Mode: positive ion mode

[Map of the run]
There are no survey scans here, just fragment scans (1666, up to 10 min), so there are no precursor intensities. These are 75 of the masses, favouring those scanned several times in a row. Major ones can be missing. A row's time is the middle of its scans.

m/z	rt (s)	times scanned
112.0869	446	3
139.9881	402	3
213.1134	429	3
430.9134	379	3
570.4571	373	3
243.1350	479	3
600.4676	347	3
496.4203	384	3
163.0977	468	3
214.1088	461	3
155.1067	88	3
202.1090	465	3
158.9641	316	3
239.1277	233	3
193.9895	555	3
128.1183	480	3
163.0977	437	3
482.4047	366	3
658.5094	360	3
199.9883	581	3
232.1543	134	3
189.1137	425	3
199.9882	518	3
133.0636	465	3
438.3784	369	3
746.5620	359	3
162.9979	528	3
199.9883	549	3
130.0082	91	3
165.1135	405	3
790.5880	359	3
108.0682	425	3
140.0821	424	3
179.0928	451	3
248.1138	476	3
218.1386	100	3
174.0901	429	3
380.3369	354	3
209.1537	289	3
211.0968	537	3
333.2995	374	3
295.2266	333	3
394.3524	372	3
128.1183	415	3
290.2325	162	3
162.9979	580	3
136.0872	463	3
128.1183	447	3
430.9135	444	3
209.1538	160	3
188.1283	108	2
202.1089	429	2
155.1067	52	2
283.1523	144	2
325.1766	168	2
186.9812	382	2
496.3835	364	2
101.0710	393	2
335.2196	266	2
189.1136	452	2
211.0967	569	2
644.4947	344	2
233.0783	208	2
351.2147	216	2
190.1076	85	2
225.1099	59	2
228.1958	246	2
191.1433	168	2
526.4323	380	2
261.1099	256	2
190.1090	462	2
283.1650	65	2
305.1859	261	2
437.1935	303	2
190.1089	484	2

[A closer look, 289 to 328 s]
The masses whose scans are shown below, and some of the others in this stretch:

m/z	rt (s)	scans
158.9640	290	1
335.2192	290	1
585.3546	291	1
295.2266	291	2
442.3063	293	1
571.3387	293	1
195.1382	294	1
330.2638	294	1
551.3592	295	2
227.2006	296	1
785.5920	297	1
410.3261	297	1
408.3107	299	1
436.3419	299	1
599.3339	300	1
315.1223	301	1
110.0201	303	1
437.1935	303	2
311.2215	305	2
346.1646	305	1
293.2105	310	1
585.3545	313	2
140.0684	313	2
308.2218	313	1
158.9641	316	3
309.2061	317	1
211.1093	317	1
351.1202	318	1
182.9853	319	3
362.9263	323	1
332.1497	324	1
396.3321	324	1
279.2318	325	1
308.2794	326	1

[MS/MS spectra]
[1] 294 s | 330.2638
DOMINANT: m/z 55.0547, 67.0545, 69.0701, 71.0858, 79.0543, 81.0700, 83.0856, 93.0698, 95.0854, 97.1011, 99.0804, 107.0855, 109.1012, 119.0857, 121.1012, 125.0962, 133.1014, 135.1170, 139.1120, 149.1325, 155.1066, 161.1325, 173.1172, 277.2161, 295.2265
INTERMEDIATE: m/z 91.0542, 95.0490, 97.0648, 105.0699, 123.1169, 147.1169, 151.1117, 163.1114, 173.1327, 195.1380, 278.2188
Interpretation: The ion is C18H36NO4+.
Annotated peaks:
  295.2265 C18H31O3+ (H2O + NH3 lost)
  277.2161 C18H29O2+ (2 H2O + NH3 lost)
  173.1327 C13H17+
  173.1172 C9H17O3+
  163.1114 C11H15O+
  161.1325 C12H17+
  155.1066 C9H15O2+
  151.1117 C10H15O+
  149.1325 C11H17+
  147.1169 C11H15+
  139.1120 C9H15O+
  135.1170 C10H15+
  133.1014 C10H13+
  125.0962 C8H13O+
  123.1169 C9H15+
  121.1012 C9H13+
  119.0857 C9H11+
  109.1012 C8H13+
  107.0855 C8H11+
  105.0699 C8H9+
  99.0804 C6H11O+
  97.1011 C7H13+
  97.0648 C6H9O+
  95.0854 C7H11+
  95.0490 C6H7O+
  93.0698 C7H9+
  91.0542 C7H7+
  83.0856 C6H11+
  81.0700 C6H9+
  79.0543 C6H7+
  71.0858 C5H11+
  69.0701 C5H9+
  67.0545 C5H7+
  55.0547 C4H7+

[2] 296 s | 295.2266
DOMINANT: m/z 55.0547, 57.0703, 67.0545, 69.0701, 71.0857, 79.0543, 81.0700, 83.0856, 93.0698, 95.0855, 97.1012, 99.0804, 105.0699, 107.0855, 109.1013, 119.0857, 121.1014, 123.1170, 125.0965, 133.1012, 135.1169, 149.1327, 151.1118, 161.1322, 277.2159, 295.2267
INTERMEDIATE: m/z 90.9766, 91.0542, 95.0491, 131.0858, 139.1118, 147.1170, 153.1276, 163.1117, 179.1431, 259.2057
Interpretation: The ion is C18H31O3+.
Annotated peaks:
  295.2267 C18H31O3+ (precursor)
  277.2159 C18H29O2+ (H2O lost)
  259.2057 C18H27O+ (2 H2O lost)
  179.1431 C12H19O+
  163.1117 C11H15O+
  161.1322 C12H17+
  153.1276 C10H17O+
  151.1118 C10H15O+
  149.1327 C11H17+
  147.1170 C11H15+
  139.1118 C9H15O+
  135.1169 C10H15+
  133.1012 C10H13+
  131.0858 C10H11+
  125.0965 C8H13O+
  123.1170 C9H15+
  121.1014 C9H13+
  119.0857 C9H11+
  109.1013 C8H13+
  107.0855 C8H11+
  105.0699 C8H9+
  99.0804 C6H11O+
  97.1012 C7H13+
  95.0855 C7H11+
  95.0491 C6H7O+
  93.0698 C7H9+
  91.0542 C7H7+
  83.0856 C6H11+
  81.0700 C6H9+
  79.0543 C6H7+
  71.0857 C5H11+
  69.0701 C5H9+
  67.0545 C5H7+
  57.0703 C4H9+
  55.0547 C4H7+

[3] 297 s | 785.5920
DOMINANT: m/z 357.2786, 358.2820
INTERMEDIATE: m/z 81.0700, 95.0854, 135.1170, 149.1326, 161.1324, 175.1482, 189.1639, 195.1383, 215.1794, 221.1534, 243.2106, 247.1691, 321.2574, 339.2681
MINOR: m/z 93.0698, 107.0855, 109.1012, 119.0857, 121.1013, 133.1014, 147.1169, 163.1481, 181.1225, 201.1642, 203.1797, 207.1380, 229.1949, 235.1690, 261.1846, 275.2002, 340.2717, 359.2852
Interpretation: The ion is C48H81O8+. Likely class: Steroids and steroid derivatives.
Annotated peaks:
  357.2786 C24H37O2+
  339.2681 C24H35O+
  321.2574 C24H33+
  247.1691 C16H23O2+
  243.2106 C18H27+
  229.1949 C17H25+
  221.1534 C14H21O2+
  215.1794 C16H23+
  195.1383 C12H19O2+
  189.1639 C14H21+
  175.1482 C13H19+
  161.1324 C12H17+
  149.1326 C11H17+
  147.1169 C11H15+
  135.1170 C10H15+
  121.1013 C9H13+
  95.0854 C7H11+
  81.0700 C6H9+

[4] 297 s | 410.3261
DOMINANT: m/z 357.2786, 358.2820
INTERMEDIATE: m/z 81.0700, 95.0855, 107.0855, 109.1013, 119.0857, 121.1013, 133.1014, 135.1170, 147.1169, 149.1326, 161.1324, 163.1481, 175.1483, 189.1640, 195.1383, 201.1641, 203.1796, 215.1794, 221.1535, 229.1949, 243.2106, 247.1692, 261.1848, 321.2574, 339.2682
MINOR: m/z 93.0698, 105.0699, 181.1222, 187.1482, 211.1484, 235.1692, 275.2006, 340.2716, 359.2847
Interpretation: C24H40O4, seen as [M+NH4]+. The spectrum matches Deoxycholic acid, CC(CCC(=O)O)C1CCC2C3CCC4CC(O)CCC4(C)C3CC(O)C12C (MSI level 2). Ambiguous: ChenoDeoxyCholic acid (CC(CCC(=O)O)C1CCC2C3C(O)CC4CC(O)CCC4(C)C3CCC12C) fits too.
Annotated peaks:
  357.2786 C24H37O2+ (2 H2O + NH3 lost)
  339.2682 C24H35O+
  321.2574 C24H33+
  221.1535 C14H21O2+
  215.1794 C16H23+
  201.1641 C15H21+
  195.1383 C12H19O2+
  189.1640 C14H21+
  187.1482 C14H19+
  181.1222 C11H17O2+
  175.1483 C13H19+
  163.1481 C12H19+
  161.1324 C12H17+
  149.1326 C11H17+
  147.1169 C11H15+
  135.1170 C10H15+
  133.1014 C10H13+
  121.1013 C9H13+
  119.0857 C9H11+
  109.1013 C8H13+
  107.0855 C8H11+
  105.0699 C8H9+
  95.0855 C7H11+
  93.0698 C7H9+
  81.0700 C6H9+

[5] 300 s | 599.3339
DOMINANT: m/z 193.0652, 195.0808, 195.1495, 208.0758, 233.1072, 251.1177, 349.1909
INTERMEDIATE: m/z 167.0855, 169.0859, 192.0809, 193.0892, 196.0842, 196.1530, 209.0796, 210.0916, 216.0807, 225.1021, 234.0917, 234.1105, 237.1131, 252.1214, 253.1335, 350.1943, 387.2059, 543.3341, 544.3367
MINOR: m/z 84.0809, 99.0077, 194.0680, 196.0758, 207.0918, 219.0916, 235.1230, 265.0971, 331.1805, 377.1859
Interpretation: Ranked ion formulas (unconfirmed): C33H47N2O8+, score 0.09.

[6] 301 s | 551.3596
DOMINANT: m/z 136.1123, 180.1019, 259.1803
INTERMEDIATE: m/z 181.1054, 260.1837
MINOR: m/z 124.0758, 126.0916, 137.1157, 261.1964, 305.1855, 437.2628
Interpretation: By mass alone: 136.1123 C9H14N+. Ranked ion formulas (unconfirmed): C32H47N4O4+, score 0.10.

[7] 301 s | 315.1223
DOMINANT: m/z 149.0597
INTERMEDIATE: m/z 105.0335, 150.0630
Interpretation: Likely Diethylene glycol dibenzoate, O=C(OCCOCCOC(=O)c1ccccc1)c1ccccc1 (C18H18O5, [M+H]+).
Annotated peaks:
  149.0597 C9H9O2+ (*CCOC(=O)c1ccccc1)
  105.0335 C7H5O+ benzoyl
Chance of each structure for C18H18O5 [M+H]+:
  Diethylene glycol dibenzoate, O=C(OCCOCCOC(=O)c1ccccc1)c1ccccc1 84%
  not listed 16%

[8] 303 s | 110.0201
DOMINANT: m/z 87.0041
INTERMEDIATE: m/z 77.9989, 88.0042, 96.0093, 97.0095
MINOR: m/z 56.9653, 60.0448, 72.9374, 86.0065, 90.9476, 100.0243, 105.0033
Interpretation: Reads as inorganic or metal-containing ion. A better scan would help confirm this.

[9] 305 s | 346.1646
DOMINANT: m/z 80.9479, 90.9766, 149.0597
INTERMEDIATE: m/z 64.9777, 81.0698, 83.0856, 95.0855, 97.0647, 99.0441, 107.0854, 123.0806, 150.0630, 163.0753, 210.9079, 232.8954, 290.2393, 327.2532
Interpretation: C19H24NO5+; most likely C19H20O5 as [M+NH4]+. No structure assigned.
Annotated peaks:
  163.0753 C10H11O2+
  149.0597 C9H9O2+
  123.0806 C8H11O+
  107.0854 C8H11+
  99.0441 C5H7O2+
  97.0647 C6H9O+
  95.0855 C7H11+
  83.0856 C6H11+
  81.0698 C6H9+
Chance of each structure for C19H20O5 [M+NH4]+:
  3-(2-benzoyloxyethoxy)propyl benzoate, O=C(OCCCOCCOC(=O)c1ccccc1)c1ccccc1 29%
  2-(2-benzoyloxypropoxy)ethyl benzoate, CC(COCCOC(=O)c1ccccc1)OC(=O)c1ccccc1 20%
  2-(1-benzoyloxypropan-2-yloxy)ethyl benzoate, CC(COC(=O)c1ccccc1)OCCOC(=O)c1ccccc1 6%
  not listed 45%

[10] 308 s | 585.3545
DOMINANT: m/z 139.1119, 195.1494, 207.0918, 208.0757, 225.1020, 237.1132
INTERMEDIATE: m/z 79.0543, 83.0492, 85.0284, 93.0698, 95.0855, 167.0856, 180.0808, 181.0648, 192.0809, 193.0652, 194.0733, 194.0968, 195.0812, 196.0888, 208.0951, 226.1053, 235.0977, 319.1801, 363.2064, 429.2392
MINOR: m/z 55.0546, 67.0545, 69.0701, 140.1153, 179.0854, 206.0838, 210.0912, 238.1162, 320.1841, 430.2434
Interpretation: By mass alone: 139.1119 C9H15O+, 95.0855 C7H11+, 93.0698 C7H9+, 85.0284 C4H5O2+, 83.0492 C5H7O+, 79.0543 C6H7+.

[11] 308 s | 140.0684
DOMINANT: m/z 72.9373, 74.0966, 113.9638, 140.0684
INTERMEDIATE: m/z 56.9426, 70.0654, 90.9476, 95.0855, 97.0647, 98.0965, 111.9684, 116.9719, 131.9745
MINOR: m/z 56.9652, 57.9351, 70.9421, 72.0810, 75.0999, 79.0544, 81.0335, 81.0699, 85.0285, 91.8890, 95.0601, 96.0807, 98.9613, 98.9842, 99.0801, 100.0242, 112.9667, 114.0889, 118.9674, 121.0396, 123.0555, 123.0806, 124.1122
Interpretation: By mass alone: 72.0810 C4H10N+, 70.0654 C4H8N+.

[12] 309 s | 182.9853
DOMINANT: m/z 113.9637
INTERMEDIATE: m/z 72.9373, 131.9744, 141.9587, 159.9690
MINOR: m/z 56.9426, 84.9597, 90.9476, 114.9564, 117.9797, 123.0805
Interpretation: Reads as inorganic or metal-containing ion.

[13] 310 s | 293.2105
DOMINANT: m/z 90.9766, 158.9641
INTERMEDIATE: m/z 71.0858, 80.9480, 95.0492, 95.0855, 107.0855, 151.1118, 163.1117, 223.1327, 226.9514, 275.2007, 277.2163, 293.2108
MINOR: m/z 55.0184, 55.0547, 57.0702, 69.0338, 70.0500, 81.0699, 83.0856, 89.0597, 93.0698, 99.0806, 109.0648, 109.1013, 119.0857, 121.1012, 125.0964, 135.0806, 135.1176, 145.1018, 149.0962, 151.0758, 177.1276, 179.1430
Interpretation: The ion is C18H29O3+. A better scan would help confirm this. Much of the strong signal is not assigned to this ion.

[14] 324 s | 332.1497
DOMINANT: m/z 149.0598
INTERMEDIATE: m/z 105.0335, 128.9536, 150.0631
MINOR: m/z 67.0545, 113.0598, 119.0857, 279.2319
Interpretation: Diethylene glycol dibenzoate, O=C(OCCOCCOC(=O)c1ccccc1)c1ccccc1; C18H18O5, [M+NH4]+. No standard was run. Likely class: Benzene and substituted derivatives.
Annotated peaks:
  149.0598 C9H9O2+ (*CCOC(=O)c1ccccc1)
  119.0857 C9H11+
  105.0335 C7H5O+ benzoyl
Chance of each structure for C18H18O5 [M+NH4]+:
  Diethylene glycol dibenzoate, O=C(OCCOCCOC(=O)c1ccccc1)c1ccccc1 95%
  not listed 5%

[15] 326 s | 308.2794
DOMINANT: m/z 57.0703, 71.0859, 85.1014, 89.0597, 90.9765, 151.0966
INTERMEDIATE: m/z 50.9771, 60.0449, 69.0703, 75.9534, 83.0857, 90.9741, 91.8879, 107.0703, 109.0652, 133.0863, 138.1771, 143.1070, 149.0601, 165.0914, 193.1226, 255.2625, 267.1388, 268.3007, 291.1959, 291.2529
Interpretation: C16H38NO4+; most likely C16H34O4 as [M+NH4]+. No structure assigned. Likely class: Organooxygen compounds.
Annotated peaks:
  291.2529 C16H35O4+ (NH3 lost)
  151.0966 C6H15O4+
  143.1070 C8H15O2+
  109.0652 C7H9O+
  107.0703 C4H11O3+
  85.1014 C6H13+
  83.0857 C6H11+
  71.0859 C5H11+
  69.0703 C5H9+
  57.0703 C4H9+
Chance of each structure for C16H34O4 [M+NH4]+:
  2-[2-(2-decoxyethoxy)ethoxy]ethanol, CCCCCCCCCCOCCOCCOCCO 38%
  2-[2-[2-(7-methylnonoxy)ethoxy]ethoxy]ethanol, CCC(C)CCCCCCOCCOCCOCCO 4%
  2-[2-[2-(8-methylnonoxy)ethoxy]ethoxy]ethanol, CC(C)CCCCCCCOCCOCCOCCO 4%
  not listed 54%

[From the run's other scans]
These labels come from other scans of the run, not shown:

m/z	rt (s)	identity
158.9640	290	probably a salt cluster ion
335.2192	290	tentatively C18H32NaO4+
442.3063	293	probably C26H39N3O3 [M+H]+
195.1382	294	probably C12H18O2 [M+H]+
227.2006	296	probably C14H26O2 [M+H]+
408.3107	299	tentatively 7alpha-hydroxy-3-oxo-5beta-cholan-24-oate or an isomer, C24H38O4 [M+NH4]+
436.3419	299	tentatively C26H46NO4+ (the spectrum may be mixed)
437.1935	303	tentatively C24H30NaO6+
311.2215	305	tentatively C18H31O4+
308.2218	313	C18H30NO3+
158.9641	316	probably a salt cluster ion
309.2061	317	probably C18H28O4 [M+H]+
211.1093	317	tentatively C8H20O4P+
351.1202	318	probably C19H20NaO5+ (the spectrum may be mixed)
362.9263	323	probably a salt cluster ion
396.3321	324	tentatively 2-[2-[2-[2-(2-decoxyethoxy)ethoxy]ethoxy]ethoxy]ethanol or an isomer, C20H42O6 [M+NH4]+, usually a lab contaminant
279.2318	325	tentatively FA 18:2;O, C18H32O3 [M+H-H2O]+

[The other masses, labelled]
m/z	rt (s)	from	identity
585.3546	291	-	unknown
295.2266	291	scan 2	C18H31O3+
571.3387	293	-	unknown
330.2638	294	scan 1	C18H36NO4+
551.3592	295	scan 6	unknown
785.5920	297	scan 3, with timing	probably [2M+H]+ of the molecule that gives 410.3261 (putatively Deoxycholic acid or an isomer)
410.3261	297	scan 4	putatively Deoxycholic acid or an isomer, C24H40O4 [M+NH4]+
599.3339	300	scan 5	unknown
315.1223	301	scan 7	likely Diethylene glycol dibenzoate, C18H18O5 [M+H]+, usually a lab contaminant
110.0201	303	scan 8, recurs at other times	probably an inorganic or metal-containing ion (perhaps background, or a peak's tail)
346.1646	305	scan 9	probably C19H20O5 [M+NH4]+
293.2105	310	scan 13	probably C18H29O3+ (the spectrum may be mixed)
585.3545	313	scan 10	unknown
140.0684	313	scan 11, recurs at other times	unknown (perhaps background, or a peak's tail)
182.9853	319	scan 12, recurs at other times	probably an inorganic or metal-containing ion (perhaps background, or a peak's tail)
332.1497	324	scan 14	Diethylene glycol dibenzoate, C18H18O5 [M+NH4]+, usually a lab contaminant
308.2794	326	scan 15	probably C16H34O4 [M+NH4]+

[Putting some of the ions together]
- At 297 s, 2 masses probably come from one molecule, putatively Deoxycholic acid or an isomer (C24H40O4): 410.3261 [M+NH4]+ and 785.5920 [2M+H]+.